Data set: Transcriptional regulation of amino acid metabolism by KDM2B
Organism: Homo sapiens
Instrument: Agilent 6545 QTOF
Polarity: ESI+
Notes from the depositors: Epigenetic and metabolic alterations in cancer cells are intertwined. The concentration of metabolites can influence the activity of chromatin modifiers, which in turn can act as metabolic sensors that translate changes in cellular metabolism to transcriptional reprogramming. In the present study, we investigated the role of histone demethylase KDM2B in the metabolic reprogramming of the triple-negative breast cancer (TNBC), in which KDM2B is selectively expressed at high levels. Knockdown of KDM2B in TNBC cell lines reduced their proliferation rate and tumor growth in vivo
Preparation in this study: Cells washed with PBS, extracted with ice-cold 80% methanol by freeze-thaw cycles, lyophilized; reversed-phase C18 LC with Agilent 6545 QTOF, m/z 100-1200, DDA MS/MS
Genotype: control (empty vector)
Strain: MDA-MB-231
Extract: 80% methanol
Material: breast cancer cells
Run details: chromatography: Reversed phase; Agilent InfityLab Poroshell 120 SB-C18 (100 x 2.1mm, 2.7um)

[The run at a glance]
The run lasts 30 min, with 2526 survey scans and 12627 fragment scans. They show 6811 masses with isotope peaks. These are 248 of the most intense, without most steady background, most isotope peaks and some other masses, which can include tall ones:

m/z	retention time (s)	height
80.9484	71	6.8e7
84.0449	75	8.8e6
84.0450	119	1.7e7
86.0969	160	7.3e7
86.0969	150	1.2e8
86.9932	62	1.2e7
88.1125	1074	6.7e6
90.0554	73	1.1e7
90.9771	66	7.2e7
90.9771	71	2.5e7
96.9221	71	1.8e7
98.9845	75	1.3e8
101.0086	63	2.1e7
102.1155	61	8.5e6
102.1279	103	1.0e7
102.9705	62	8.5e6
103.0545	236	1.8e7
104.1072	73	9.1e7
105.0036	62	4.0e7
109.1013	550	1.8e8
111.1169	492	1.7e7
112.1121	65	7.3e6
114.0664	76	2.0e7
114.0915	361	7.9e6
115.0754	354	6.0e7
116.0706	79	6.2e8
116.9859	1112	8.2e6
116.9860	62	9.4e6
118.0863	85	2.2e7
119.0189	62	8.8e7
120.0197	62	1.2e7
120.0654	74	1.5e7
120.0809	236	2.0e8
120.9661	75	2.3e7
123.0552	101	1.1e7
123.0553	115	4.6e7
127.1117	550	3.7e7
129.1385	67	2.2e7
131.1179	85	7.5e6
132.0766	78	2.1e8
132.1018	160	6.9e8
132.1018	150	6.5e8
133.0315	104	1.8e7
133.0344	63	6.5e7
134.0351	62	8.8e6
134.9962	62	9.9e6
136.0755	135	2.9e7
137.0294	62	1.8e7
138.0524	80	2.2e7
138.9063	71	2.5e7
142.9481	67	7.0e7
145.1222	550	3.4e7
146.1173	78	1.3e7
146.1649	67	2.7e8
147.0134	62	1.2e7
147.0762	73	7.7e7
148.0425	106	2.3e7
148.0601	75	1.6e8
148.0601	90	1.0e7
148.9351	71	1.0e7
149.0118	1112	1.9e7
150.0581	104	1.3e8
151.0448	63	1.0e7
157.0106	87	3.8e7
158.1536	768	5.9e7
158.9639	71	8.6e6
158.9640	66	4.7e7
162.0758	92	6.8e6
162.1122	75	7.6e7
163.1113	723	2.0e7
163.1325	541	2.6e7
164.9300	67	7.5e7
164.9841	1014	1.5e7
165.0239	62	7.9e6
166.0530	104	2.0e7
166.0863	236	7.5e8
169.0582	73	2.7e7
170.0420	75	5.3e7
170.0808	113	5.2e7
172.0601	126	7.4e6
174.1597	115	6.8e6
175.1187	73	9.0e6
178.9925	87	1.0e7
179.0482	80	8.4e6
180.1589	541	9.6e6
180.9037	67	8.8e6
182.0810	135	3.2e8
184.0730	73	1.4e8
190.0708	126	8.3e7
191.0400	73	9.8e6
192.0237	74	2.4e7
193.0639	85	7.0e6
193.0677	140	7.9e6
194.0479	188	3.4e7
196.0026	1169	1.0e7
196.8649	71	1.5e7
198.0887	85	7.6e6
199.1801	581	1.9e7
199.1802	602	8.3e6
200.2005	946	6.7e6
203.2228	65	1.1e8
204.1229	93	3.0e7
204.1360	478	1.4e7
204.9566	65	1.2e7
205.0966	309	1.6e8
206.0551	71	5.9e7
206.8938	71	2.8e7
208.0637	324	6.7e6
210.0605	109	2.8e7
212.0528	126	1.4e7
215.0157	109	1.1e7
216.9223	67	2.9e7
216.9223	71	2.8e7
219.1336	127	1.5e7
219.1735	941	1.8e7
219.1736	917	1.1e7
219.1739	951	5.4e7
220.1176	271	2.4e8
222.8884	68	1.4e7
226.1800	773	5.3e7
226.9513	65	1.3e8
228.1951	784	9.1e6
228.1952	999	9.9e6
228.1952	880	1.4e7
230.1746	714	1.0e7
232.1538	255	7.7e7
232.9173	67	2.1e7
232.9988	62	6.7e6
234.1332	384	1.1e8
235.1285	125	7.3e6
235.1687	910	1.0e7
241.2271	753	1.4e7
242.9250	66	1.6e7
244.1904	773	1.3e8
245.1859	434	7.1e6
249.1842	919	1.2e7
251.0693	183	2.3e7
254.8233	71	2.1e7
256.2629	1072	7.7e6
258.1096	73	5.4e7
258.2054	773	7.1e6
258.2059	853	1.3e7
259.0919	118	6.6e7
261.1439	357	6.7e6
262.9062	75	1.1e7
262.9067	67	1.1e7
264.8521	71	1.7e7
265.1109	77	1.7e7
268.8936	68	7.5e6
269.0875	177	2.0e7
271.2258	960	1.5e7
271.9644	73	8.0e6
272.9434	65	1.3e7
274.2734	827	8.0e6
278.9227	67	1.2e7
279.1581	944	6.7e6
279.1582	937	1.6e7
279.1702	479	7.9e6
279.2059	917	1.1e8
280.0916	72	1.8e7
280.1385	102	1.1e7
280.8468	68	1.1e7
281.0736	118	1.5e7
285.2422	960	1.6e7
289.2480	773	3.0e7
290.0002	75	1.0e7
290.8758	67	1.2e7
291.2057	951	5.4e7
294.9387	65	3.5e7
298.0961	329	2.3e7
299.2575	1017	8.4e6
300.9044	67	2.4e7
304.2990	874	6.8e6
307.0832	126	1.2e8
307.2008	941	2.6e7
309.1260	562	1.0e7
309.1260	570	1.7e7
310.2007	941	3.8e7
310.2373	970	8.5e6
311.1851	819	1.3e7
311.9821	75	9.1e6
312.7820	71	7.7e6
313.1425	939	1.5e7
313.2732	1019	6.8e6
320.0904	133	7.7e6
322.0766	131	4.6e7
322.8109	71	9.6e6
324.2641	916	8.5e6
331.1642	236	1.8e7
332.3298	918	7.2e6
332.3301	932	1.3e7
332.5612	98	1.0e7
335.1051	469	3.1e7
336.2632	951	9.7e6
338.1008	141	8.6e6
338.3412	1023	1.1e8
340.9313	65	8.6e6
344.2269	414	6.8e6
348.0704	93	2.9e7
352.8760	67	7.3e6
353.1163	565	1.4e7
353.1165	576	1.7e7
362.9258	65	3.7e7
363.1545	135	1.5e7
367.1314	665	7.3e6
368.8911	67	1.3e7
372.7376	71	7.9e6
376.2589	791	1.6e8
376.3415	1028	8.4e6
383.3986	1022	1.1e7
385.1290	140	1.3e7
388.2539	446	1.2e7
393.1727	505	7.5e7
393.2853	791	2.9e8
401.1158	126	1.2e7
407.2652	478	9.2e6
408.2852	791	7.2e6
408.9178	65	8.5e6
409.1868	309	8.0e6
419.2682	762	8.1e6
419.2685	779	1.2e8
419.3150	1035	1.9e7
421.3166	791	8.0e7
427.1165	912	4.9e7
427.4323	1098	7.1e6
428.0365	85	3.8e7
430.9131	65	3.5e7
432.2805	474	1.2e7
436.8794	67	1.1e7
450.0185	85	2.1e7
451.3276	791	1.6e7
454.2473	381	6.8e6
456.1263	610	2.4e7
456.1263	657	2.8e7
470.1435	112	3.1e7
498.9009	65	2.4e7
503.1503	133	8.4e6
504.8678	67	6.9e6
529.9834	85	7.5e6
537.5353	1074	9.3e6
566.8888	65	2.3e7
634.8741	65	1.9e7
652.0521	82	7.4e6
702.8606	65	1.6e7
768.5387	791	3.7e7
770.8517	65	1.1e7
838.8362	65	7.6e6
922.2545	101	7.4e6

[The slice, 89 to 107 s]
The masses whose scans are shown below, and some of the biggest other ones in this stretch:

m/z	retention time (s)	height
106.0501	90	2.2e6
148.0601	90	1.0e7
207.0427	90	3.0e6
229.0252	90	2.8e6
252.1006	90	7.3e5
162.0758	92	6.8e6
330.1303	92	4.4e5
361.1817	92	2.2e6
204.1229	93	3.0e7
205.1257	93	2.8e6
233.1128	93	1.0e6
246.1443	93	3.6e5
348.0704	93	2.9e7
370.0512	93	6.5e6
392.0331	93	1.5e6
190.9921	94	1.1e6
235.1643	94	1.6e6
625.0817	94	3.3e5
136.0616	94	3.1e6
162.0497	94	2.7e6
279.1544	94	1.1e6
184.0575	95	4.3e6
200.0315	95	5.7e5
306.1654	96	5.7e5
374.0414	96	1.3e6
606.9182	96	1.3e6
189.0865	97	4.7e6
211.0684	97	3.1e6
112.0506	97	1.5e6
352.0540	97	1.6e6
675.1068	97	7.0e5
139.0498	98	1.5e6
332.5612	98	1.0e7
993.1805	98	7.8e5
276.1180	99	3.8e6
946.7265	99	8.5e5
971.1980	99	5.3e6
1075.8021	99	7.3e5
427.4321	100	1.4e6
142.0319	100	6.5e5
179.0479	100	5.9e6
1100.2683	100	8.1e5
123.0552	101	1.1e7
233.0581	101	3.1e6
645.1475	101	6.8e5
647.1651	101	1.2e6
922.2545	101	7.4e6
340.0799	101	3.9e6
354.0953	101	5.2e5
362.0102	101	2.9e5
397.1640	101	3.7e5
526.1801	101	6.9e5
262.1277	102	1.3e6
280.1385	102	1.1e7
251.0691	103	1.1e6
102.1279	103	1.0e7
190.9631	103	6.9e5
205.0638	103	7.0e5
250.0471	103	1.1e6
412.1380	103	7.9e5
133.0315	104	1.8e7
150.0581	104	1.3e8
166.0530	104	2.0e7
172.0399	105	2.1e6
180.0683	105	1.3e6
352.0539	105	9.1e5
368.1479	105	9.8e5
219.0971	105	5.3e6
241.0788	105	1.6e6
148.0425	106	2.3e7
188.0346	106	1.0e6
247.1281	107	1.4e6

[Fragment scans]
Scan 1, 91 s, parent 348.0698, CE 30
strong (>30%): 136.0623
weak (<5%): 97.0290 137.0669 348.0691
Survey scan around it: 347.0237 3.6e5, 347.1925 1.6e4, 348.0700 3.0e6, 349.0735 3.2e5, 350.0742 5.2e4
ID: Likely adenosine 5'-monophosphate, Nc1ncnc2c1ncn2C1OC(COP(=O)(O)O)C(O)C1O (C10H14N5O7P, [M+H]+). Estimated probability 0.79.
Peak assignments:
- 97.0290 C5H5O2+
- 136.0623 C5H6N5+ protonated adenine
- 348.0691 C10H15N5O7P+ precursor
Ranked candidates for C10H14N5O7P [M+H]+:
- 0.79 adenosine 5'-monophosphate, Nc1ncnc2c1ncn2C1OC(COP(=O)(O)O)C(O)C1O
- 0.05 2'-Adenylic acid, Nc1ncnc2c1ncn2C1OC(CO)C(O)C1OP(=O)(O)O
- 0.04 3'-AMP, Nc1ncnc2c1ncn2C1OC(CO)C(OP(=O)(O)O)C1O
- 0.03 7-(5-O-phosphono-ribofuranosyl)-7H-purin-2-amine, N=c1nc2ncn(C3OC(COP(=O)(O)O)C(O)C3O)c2c[nH]1
- 0.09 something else

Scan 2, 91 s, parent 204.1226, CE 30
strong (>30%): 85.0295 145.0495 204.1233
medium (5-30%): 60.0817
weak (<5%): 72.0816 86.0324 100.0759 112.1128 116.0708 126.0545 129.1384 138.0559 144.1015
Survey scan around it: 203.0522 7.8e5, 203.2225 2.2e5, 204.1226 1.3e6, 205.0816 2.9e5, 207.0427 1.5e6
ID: Composition C9H18NO4+; not identified further. Estimated probability 1.00.
Peak assignments:
- 60.0817 C3H10N+ (loss of C6H8O4)
- 85.0295 C4H5O2+ (loss of C5H13NO2)
- 144.1015 C7H14NO2+ (loss of C2H4O2)
- 145.0495 C6H9O4+ (loss of C3H9N)
- 204.1233 C9H18NO4+ precursor

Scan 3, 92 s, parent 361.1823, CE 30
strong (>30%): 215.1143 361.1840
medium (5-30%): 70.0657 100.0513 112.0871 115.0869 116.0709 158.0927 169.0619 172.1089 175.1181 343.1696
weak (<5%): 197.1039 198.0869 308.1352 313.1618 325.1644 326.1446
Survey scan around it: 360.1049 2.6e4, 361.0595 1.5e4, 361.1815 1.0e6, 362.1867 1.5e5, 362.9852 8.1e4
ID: Ion C13H25N6O6+, likely [M+H]+ of C13H24N6O6; structure open. Estimated probability 0.93.
Peak assignments:
- 70.0657 C4H8N+
- 100.0513 C3H6N3O+
- 112.0871 C5H10N3+
- 115.0869 C5H11N2O+
- 116.0709 C5H10NO2+
- 158.0927 C6H12N3O2+
- 169.0619 C7H9N2O3+ (loss of C6H16N4O3)
- 172.1089 C7H14N3O2+ (loss of C6H11N3O4)
- 197.1039 C8H13N4O2+ (loss of C5H12N2O4)
- 198.0869 C6H10N6O2+•
- 215.1143 C8H15N4O3+ (loss of C5H10N2O3)
- 313.1618 C12H21N6O4+ (loss of CH4O2)
- 361.1840 C13H25N6O6+ precursor

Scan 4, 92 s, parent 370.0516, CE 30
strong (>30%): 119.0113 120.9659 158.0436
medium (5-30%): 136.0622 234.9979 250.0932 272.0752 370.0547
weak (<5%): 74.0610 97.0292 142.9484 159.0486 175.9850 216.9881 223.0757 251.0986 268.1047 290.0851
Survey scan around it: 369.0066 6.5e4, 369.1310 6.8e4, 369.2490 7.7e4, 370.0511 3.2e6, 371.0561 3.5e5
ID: Appears at about the same time as scan 1, and the two masses fit one molecule, C10H14N5O7P, as [M+H]+ there and [M+Na]+ here. adenosine 5'-monophosphate, C10H14N5O7P, [M+Na]+, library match (level 2). SMILES Nc1ncnc2c1ncn2C1OC(COP(=O)(O)O)C(O)C1O.
Peak assignments:
- 97.0292 C5H5O2+
- 136.0622 C5H6N5+ protonated adenine
- 370.0547 C10H14N5NaO7P+ precursor

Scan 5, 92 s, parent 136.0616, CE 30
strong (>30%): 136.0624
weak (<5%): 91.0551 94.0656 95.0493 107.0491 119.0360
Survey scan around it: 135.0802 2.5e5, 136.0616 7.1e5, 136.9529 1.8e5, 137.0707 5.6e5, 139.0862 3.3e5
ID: Comes out with scan 1, whose fragments include this mass, so it may be a piece formed before the scan. Going by this scan only: Composition C5H6N5+; not identified further. Possibly formed in the source.

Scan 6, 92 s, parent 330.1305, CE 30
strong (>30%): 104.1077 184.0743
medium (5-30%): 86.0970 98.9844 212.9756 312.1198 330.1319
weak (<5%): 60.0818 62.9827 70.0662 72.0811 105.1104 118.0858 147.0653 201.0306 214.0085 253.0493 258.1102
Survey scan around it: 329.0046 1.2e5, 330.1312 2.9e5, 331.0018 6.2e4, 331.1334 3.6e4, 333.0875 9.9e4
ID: Tentatively the lipid LPC 3:0;O (C11H24NO8P, [M+H]+). Estimated probability 0.76.
Peak assignments:
- 86.0970 C5H12N+
- 98.9844 H4O4P+
- 104.1077 C5H14NO+
- 147.0653 C6H11O4+ (loss of C5H14NO4P)
- 184.0743 C5H15NO4P+ (loss of C6H10O4)
- 330.1319 C11H25NO8P+ precursor

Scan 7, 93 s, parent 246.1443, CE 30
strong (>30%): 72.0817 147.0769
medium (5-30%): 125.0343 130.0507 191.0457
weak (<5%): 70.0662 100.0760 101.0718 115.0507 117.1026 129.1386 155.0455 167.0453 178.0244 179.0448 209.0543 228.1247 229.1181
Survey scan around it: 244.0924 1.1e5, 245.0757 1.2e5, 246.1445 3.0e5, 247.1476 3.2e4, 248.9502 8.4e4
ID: Tentatively H-Val-Gln-OH, CC(C)C(N)C(=O)NC(CCC(N)=O)C(=O)O or a related isomer (C10H19N3O4, [M+H]+). Estimated probability 0.63.
Peak assignments:
- 72.0817 C4H10N+ (loss of C6H10N2O4)
- 125.0343 C5H5N2O2+
- 130.0507 C5H8NO3+ (loss of C5H12N2O)
- 147.0769 C5H11N2O3+ (loss of C5H9NO)

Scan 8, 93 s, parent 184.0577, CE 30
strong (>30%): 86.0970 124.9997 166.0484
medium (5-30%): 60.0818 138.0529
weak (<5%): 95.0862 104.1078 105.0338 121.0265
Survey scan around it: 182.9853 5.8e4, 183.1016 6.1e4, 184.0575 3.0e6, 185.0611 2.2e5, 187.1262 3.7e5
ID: Composition C6H11NNaO4+; not identified further. This ion alone may not settle the call.

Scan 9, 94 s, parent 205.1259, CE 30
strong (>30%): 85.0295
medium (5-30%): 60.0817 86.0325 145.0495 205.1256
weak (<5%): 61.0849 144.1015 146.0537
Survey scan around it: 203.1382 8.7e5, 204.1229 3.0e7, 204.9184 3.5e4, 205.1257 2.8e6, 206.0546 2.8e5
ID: Composition C9H18NO4+; not identified further. What was isolated is the M+1 isotope of that ion. Estimated probability 0.98.

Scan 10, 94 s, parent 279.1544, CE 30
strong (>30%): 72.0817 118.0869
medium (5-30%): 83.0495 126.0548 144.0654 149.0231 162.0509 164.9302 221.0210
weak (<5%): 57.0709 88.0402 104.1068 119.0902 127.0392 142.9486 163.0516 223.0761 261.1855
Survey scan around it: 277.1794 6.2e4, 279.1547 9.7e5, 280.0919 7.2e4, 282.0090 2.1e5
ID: Best ion formula, uncertain: C11H23N2O6+. Estimated probability 0.81.
Peak assignments:
- 72.0817 C4H10N+
- 83.0495 C5H7O+ (loss of C6H16N2O5)
- 118.0869 C5H12NO2+ (loss of C6H11NO4)
- 126.0548 C6H8NO2+
- 144.0654 C6H10NO3+ (loss of C5H13NO3)
- 149.0231 C8H5O3+

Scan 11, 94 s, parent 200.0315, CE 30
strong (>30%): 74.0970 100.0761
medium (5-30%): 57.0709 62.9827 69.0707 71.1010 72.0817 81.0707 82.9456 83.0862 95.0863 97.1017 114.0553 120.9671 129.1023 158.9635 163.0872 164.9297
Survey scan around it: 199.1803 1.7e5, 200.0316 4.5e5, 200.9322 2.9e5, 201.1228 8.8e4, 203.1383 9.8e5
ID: Composition C6H11KNO4+; not identified further. This ion alone may not settle the call. Much of the strong signal is not assigned to this ion.

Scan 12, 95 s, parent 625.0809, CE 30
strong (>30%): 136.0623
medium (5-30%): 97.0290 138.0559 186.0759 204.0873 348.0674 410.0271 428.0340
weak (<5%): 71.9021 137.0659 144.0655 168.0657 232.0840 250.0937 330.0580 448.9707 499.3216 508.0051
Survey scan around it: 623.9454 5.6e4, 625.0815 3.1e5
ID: Ion C15H28N6O15P3+, likely [M+NH4]+ of C15H24N5O15P3; structure open. Estimated probability 0.75.
Peak assignments:
- 97.0290 C5H5O2+
- 136.0623 C5H6N5+
- 138.0559 C7H8NO2+
- 204.0873 C8H14NO5+

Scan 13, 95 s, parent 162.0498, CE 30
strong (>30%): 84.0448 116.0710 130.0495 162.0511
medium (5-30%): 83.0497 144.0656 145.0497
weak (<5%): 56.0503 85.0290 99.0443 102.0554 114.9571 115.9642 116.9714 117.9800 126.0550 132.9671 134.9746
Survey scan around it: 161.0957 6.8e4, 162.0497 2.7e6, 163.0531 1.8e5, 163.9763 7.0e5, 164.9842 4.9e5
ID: Composition C4H8N3O4+; not identified further. Possibly formed in the source.

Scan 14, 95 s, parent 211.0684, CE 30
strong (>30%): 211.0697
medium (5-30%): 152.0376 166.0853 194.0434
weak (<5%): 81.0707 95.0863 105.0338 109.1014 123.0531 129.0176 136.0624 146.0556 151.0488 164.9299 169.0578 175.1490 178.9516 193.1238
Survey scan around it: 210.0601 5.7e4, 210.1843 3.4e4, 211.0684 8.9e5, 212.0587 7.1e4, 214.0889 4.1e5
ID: [M+Na]+ of C7H12N2O4: Aceglutamide, CC(=O)NC(CCC(N)=O)C(=O)O. Estimated probability 0.94. Class: Carboxylic acids and derivatives.
Peak assignments:
- 95.0863 C7H11+ (loss of HN2NaO4)
- 105.0338 C7H5O+
- 123.0531 C4H8N2NaO+ (loss of C3H4O3)
- 151.0488 C5H8N2NaO2+ (loss of C2H4O2)
- 194.0434 C7H9NNaO4+ (loss of NH3)
- 211.0697 C7H12N2NaO4+ precursor
Ranked candidates for C7H12N2O4 [M+Na]+:
- 0.94 Aceglutamide, CC(=O)NC(CCC(N)=O)C(=O)O
- 0.06 something else

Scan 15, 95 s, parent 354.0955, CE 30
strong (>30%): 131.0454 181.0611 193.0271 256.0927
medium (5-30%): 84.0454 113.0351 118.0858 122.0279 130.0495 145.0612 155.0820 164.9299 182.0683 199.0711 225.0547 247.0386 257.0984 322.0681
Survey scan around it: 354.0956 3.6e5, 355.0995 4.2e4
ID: Candidate ion formulas, none certain: C13H17N5O5P+ 0.40; C11H20N3O8S+ 0.34. Low-mass fragments fit 155.0820 C7H11N2O2+, 145.0612 C5H9N2O3+, 113.0351 C4H5N2O2+.

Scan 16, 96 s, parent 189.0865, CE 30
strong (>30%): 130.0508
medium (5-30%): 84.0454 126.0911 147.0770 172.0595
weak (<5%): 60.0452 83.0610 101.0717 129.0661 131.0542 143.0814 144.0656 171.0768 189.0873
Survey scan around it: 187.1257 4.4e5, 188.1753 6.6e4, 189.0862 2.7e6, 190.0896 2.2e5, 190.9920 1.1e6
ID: Comes out with scan 14, and together they fit one molecule, C7H12N2O4, as [M+Na]+ there and [M+H]+ here. [M+H]+, C7H12N2O4, CC(=O)NC(CCC(N)=O)C(=O)O, Aceglutamide [level 2].
Peak assignments:
- 60.0452 C2H6NO+ (loss of C5H7NO3)
- 83.0610 C4H7N2+ (loss of C3H6O4)
- 84.0454 C4H6NO+ (loss of C3H7NO3)
- 101.0717 C4H9N2O+ (loss of C3H4O3)
- 129.0661 C5H9N2O2+ (loss of C2H4O2)
- 130.0508 C5H8NO3+ (loss of C2H5NO)
- 143.0814 C6H11N2O2+ (loss of CH2O2)
- 144.0656 C6H10NO3+ (loss of CH3NO)
- 147.0770 C5H11N2O3+ (loss of C2H2O)
- 171.0768 C7H11N2O3+ (loss of H2O)
- 189.0873 C7H13N2O4+ precursor

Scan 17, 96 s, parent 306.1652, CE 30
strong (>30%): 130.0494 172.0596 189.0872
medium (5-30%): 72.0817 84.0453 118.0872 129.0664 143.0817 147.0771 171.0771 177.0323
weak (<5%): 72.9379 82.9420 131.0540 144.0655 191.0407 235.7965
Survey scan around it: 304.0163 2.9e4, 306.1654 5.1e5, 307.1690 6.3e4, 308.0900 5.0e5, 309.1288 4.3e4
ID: Ion C12H24N3O6+, likely [M+NH4]+ of C12H20N2O6; structure open. Estimated probability 0.76.
Peak assignments:
- 72.0817 C4H10N+
- 84.0453 C4H6NO+
- 118.0872 C5H12NO2+ (loss of C7H12N2O4)
- 129.0664 C5H9N2O2+ (loss of C7H15NO4)
- 130.0494 C5H8NO3+ (loss of C7H16N2O3)
- 143.0817 C6H11N2O2+ (loss of C6H13NO4)
- 147.0771 C5H11N2O3+ (loss of C7H13NO3)
- 171.0771 C7H11N2O3+ (loss of C5H13NO3)
- 189.0872 C7H13N2O4+ (loss of C5H11NO2)

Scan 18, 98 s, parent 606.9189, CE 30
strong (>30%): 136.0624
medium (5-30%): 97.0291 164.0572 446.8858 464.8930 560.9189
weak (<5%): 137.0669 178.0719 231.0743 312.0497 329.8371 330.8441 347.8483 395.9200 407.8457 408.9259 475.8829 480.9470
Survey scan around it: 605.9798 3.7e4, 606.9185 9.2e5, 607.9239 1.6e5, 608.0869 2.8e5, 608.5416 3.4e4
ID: Low-mass fragments fit 164.0572 C6H6N5O+, 136.0624 C5H6N5+, 97.0291 C5H5O2+. Possible markers: 136.0624 (protonated adenine).

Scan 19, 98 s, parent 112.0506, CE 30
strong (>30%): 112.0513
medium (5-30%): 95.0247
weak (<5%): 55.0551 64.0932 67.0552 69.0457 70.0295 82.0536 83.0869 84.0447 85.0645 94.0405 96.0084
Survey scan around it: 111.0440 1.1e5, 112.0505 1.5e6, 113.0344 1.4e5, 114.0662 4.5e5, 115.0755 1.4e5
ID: Tentatively Cytosine, N=c1ccnc(O)[nH]1 or a related isomer (C4H5N3O, [M+H]+). Estimated probability 0.53.
Peak assignments:
- 69.0457 C3H5N2+ (loss of HNCO)
- 70.0295 C3H4NO+ (loss of CH2N2)
- 94.0405 C4H4N3+ (loss of H2O)
- 95.0247 C4H3N2O+ (loss of NH3)
- 112.0513 C4H6N3O+ precursor
Ranked candidates for C4H5N3O [M+H]+:
- 0.48 Cytosine, N=c1ccnc(O)[nH]1
- 0.09 Isocytosine, Nc1nc(=O)cc[nH]1
- 0.07 1,3-dihydro-1,3,5-triazepin-2-one, O=C1NC=CN=CN1
- 0.36 something else

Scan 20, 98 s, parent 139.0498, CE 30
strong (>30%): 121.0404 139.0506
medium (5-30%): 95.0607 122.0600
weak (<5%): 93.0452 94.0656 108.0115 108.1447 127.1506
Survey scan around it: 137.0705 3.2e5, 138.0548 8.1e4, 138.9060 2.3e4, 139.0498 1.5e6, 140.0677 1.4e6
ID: Likely Urocanic acid, O=C(O)C=Cc1cnc[nH]1 (C6H6N2O2, [M+H]+). Estimated probability 0.79. Class: Azoles.
Peak assignments:
- 93.0452 C5H5N2+ (loss of CH2O2)
- 95.0607 C5H7N2+ (loss of CO2)
- 121.0404 C6H5N2O+ (loss of H2O)
- 139.0506 C6H7N2O2+ precursor
Ranked candidates for C6H6N2O2 [M+H]+:
- 0.79 Urocanic acid, O=C(O)C=Cc1cnc[nH]1
- 0.21 something else

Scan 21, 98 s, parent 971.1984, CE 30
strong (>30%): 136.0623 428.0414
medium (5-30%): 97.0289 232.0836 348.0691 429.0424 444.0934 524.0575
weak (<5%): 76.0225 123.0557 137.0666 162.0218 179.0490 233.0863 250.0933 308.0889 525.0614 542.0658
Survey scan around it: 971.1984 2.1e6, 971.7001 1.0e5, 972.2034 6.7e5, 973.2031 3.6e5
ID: Low-mass fragments fit 136.0623 C5H6N5+, 97.0289 C5H5O2+. Possible markers: 136.0623 (protonated adenine).

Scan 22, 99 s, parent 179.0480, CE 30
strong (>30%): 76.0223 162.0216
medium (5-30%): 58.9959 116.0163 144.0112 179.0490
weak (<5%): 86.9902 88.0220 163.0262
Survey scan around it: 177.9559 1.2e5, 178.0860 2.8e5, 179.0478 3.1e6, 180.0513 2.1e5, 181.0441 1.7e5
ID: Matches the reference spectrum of Cys-gly. Formula C5H10N2O3S, ion [M+H]+, structure NC(CS)C(O)=NCC(=O)O.
Peak assignments:
- 58.9959 C2H3S+ (loss of C3H8N2O3)
- 76.0223 C2H6NS+ (loss of C3H5NO3)
- 86.9902 C3H3OS+ (loss of C2H8N2O2)
- 116.0163 C4H6NOS+ (loss of CH5NO2)
- 144.0112 C5H6NO2S+ (loss of H2O + NH3)
- 162.0216 C5H8NO3S+ (loss of NH3)
- 179.0490 C5H11N2O3S+ precursor

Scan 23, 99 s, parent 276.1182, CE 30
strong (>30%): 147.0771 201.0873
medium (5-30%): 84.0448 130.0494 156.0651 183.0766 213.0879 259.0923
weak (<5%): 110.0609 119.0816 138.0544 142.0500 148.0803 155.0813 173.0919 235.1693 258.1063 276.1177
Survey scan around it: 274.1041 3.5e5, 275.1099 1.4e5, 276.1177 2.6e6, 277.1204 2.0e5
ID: Composition C10H18N3O6+; not identified further. Estimated probability 1.00.
Peak assignments:
- 84.0448 C4H6NO+ (loss of C6H12N2O5)
- 130.0494 C5H8NO3+ (loss of C5H10N2O3)
- 147.0771 C5H11N2O3+ (loss of C5H7NO3)
- 156.0651 C7H10NO3+ (loss of C3H8N2O3)
- 183.0766 C8H11N2O3+ (loss of C2H7NO3)
- 201.0873 C8H13N2O4+ (loss of C2H5NO2)
- 213.0879 C9H13N2O4+ (loss of CH5NO2)
- 259.0923 C10H15N2O6+ (loss of NH3)
- 276.1177 C10H18N3O6+ precursor

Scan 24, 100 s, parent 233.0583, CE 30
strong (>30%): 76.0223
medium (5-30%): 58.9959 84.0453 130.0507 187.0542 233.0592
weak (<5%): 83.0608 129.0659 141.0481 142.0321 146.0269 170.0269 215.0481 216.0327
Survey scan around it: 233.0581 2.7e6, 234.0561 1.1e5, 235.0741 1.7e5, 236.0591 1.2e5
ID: Composition C8H13N2O4S+; not identified further. Estimated probability 1.00.
Peak assignments:
- 58.9959 C2H3S+ (loss of C6H10N2O4)
- 76.0223 C2H6NS+ (loss of C6H7NO4)
- 84.0453 C4H6NO+ (loss of C4H7NO3S)
- 130.0507 C5H8NO3+ (loss of C3H5NOS)
- 170.0269 C7H8NO2S+ (loss of CH5NO2)
- 187.0542 C7H11N2O2S+ (loss of CH2O2)
- 233.0592 C8H13N2O4S+ precursor

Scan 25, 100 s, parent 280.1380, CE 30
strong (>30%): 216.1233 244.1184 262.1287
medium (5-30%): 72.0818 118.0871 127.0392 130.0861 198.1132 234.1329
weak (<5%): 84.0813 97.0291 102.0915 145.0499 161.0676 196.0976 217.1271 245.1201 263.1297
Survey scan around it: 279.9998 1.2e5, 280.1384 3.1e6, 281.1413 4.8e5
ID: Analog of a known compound (CC(C)CC(NC(C=O)C(O)C(O)C(O)CO)C(=O)O); mass difference -14.0157, -CH2. Formula C11H21NO7, [M+H]+. Treat the relationship as a lead only.
Peak assignments:
- 72.0818 C4H10N+
- 97.0291 C5H5O2+
- 118.0871 C5H12NO2+ (loss of C6H10O5)
- 127.0392 C6H7O3+
- 196.0976 C10H14NO3+
- 198.1132 C10H16NO3+
- 216.1233 C10H18NO4+ (loss of CH2O2 + H2O)
- 244.1184 C11H18NO5+ (loss of 2 H2O)
- 262.1287 C11H20NO6+ (loss of H2O)

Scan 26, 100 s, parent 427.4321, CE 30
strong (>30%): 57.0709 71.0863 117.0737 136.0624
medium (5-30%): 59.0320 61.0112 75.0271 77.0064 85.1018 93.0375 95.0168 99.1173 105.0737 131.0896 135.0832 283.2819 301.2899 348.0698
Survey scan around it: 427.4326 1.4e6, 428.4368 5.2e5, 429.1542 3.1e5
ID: Low-mass fragments fit 136.0624 C5H6N5+, 99.1173 C7H15+, 85.1018 C6H13+, 71.0863 C5H11+. Possible markers: 136.0624 (protonated adenine).

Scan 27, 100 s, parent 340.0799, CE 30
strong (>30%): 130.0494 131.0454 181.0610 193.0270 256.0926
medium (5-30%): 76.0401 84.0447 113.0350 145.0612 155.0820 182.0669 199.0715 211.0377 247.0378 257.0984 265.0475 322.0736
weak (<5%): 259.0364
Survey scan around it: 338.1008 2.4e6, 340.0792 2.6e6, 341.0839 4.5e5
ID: Likely NC(CCC(=O)NC(CS(=O)O)C(=O)NCC(=O)O)C(=O)O or a close isomer (C10H17N3O8S, [M+H]+). Estimated probability 0.74.
Peak assignments:
- 76.0401 C2H6NO2+
- 84.0447 C4H6NO+
- 113.0350 C4H5N2O2+
- 130.0494 C5H8NO3+
- 131.0454 C4H7N2O3+
- 145.0612 C5H9N2O3+ (loss of C5H9NO5S)
- 155.0820 C7H11N2O2+ (loss of C3H7NO6S)
- 181.0610 C8H9N2O3+
- 199.0715 C8H11N2O4+ (loss of C2H7NO4S)

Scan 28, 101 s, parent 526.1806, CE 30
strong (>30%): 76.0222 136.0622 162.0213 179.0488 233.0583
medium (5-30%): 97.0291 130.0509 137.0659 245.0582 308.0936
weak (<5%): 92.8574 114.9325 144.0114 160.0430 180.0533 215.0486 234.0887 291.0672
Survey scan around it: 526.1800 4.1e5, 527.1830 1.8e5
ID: Low-mass fragments fit 136.0622 C5H6N5+, 130.0509 C5H8NO3+, 97.0291 C5H5O2+. Possible markers: 136.0622 (protonated adenine).

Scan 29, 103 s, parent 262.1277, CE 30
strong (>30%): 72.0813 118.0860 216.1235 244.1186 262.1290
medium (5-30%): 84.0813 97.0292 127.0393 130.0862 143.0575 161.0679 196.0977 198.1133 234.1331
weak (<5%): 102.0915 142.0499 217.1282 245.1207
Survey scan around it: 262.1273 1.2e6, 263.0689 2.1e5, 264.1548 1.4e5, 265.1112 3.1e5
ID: Appears at about the same time as scan 25, and the two masses fit one molecule, C11H21NO7, as [M+H]+ there and [M+H-H2O]+ here. The ion is then C11H20NO6+.
Peak assignments:
- 72.0813 C4H10N+ (loss of C7H10O6)
- 84.0813 C5H10N+ (loss of C6H10O6)
- 97.0292 C5H5O2+ (loss of C6H15NO4)
- 102.0915 C5H12NO+ (loss of C6H8O5)
- 118.0860 C5H12NO2+ (loss of C6H8O4)
- 127.0393 C6H7O3+ (loss of C5H13NO3)
- 130.0862 C6H12NO2+ (loss of C5H8O4)
- 142.0499 C6H8NO3+ (loss of C5H12O3)
- 196.0977 C10H14NO3+
- 198.1133 C10H16NO3+ (loss of CH2O2 + H2O)
- 216.1235 C10H18NO4+ (loss of CH2O2)
- 244.1186 C11H18NO5+ (loss of H2O)
- 262.1290 C11H20NO6+ precursor
Ranked candidates for C11H21NO7 [M+H-H2O]+:
- 0.15 N-(1-Deoxy-1-fructosyl)valine, CC(C)C(NCC1(O)OC(CO)C(O)C1O)C(=O)O
- 0.10 CC(C)C(NCC(=O)C(O)C(O)C(O)CO)C(=O)O
- 0.04 N-(1-deoxy-fructopyranos-1-yl)-valine betaine, CC(C)C(NCC1(O)OCC(O)C(O)C1O)C(=O)O
- 0.71 something else

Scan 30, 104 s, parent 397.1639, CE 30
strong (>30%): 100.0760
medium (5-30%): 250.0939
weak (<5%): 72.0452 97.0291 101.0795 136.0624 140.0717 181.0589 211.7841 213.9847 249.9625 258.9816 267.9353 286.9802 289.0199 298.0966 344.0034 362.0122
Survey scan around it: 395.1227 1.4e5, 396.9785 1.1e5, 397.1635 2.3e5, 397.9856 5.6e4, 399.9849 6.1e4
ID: Likely CC(=O)NCCC[S+](C)CC1OC(n2cnc3c(N)ncnc32)C(O)C1O (C16H25N6O4S, [M]+). Estimated probability 0.75. Class: 5'-deoxyribonucleosides.
Peak assignments:
- 100.0760 C5H10NO+
- 250.0939 C10H12N5O3+ (loss of C6H13NOS)
Ranked candidates for C16H25N6O4S [M]+:
- 0.75 CC(=O)NCCC[S+](C)CC1OC(n2cnc3c(N)ncnc32)C(O)C1O
- 0.25 something else

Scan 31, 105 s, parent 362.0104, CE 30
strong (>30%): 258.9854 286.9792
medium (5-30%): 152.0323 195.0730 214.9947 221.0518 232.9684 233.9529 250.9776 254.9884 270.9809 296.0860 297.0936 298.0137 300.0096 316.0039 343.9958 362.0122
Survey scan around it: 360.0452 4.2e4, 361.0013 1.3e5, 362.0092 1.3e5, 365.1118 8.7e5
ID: Neutral losses: C2H5NO2 to 286.9792, C5H7NO3 to 232.9684.

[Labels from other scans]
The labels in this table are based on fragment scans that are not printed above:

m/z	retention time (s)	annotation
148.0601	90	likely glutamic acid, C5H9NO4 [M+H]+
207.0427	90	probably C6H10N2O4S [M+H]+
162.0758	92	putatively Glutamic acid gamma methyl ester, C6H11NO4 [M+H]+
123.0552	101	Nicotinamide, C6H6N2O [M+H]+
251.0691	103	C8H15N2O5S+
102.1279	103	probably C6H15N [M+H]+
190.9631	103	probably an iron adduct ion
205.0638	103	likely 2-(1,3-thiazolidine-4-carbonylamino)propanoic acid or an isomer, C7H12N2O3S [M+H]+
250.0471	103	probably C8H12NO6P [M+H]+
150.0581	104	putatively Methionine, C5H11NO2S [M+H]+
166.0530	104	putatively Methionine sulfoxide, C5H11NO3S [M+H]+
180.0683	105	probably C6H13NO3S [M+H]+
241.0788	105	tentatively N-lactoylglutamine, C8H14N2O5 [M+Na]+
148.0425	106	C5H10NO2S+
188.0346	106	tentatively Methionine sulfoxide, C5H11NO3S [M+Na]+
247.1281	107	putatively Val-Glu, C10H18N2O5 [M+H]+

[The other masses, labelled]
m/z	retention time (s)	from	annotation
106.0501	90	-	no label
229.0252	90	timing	probably [M+Na]+ of the molecule that gives 207.0427 (C6H10N2O4S)
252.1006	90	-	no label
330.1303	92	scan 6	tentatively LPC 3:0;O, C11H24NO8P [M+H]+
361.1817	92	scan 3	probably C13H24N6O6 [M+H]+
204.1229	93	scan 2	C9H18NO4+
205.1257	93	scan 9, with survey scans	probably an isotope peak of 204.1229
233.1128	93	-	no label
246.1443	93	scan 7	tentatively H-Val-Gln-OH or an isomer, C10H19N3O4 [M+H]+
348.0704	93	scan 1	likely adenosine 5'-monophosphate, C10H14N5O7P [M+H]+
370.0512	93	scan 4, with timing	probably [M+Na]+ of the molecule that gives 348.0704 (likely adenosine 5'-monophosphate)
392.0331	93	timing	probably [M+2Na-H]+ of the molecule that gives 348.0704 (likely adenosine 5'-monophosphate)
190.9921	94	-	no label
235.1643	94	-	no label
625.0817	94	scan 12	probably C15H24N5O15P3 [M+NH4]+
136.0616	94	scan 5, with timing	C5H6N5+, probably an in-source fragment of the molecule that gives 348.0704 (likely adenosine 5'-monophosphate)
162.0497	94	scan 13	probably C4H8N3O4+
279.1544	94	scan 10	tentatively C11H23N2O6+
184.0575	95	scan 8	probably C6H11NNaO4+
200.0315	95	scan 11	probably C6H11KNO4+ (the spectrum may be mixed)
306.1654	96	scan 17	probably C12H20N2O6 [M+NH4]+
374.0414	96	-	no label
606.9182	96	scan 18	no label
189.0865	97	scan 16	putatively Aceglutamide, C7H12N2O4 [M+H]+
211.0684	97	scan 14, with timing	probably [M+Na]+ of the molecule that gives 189.0865 (putatively Aceglutamide)
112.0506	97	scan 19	tentatively Cytosine or an isomer, C4H5N3O [M+H]+
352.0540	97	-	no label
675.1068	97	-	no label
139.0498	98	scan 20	likely Urocanic acid, C6H6N2O2 [M+H]+
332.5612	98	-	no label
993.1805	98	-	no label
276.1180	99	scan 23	C10H18N3O6+
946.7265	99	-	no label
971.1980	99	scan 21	no label
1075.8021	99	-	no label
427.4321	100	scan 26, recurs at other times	no label (perhaps background, or a peak's tail)
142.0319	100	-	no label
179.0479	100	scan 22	putatively Cys-gly, C5H10N2O3S [M+H]+
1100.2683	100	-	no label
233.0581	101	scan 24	C8H13N2O4S+
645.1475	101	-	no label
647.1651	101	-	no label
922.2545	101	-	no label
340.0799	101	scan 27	likely NC(CCC(=O)NC(CS(=O)O)C(=O)NCC(=O)O)C(=O)O or an isomer, C10H17N3O8S [M+H]+
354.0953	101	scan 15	no label
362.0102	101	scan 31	no label
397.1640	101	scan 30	likely CC(=O)NCCC[S+](C)CC1OC(n2cnc3c(N)ncnc32)C(O)C1O, C16H25N6O4S [M]+
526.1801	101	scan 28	no label
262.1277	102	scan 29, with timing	probably [M+H-H2O]+ of the molecule that gives 280.1385 (C11H21NO7)
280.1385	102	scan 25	probably C11H21NO7 [M+H]+
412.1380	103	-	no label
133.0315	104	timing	probably [M+H-NH3]+ of the molecule that gives 150.0581 (putatively Methionine)
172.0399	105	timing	probably [M+Na]+ of the molecule that gives 150.0581 (putatively Methionine)
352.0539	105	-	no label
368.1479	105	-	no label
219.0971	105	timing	probably [M+H]+ of the molecule that gives 241.0788 (tentatively N-lactoylglutamine)

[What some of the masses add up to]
- At 90 s, 2 masses probably come from one molecule, C6H10N2O4S: 207.0427 [M+H]+ and 229.0252 [M+Na]+.
- At 93 s, 4 masses probably come from one molecule, likely adenosine 5'-monophosphate (C10H14N5O7P): 348.0704 [M+H]+, 370.0512 [M+Na]+, 392.0331 [M+2Na-H]+ and 136.0616 fragment.
- At 97 s, 2 masses probably come from one molecule, putatively Aceglutamide (C7H12N2O4): 189.0865 [M+H]+ and 211.0684 [M+Na]+.
- At 102 s, 2 masses probably come from one molecule, C11H21NO7: 280.1385 [M+H]+ and 262.1277 [M+H-H2O]+.
- At 104 s, 3 masses probably come from one molecule, putatively Methionine (C5H11NO2S): 150.0581 [M+H]+, 172.0399 [M+Na]+ and 133.0315 [M+H-NH3]+.
- At 105 s, 2 masses probably come from one molecule, tentatively N-lactoylglutamine (C8H14N2O5): 241.0788 [M+Na]+ and 219.0971 [M+H]+.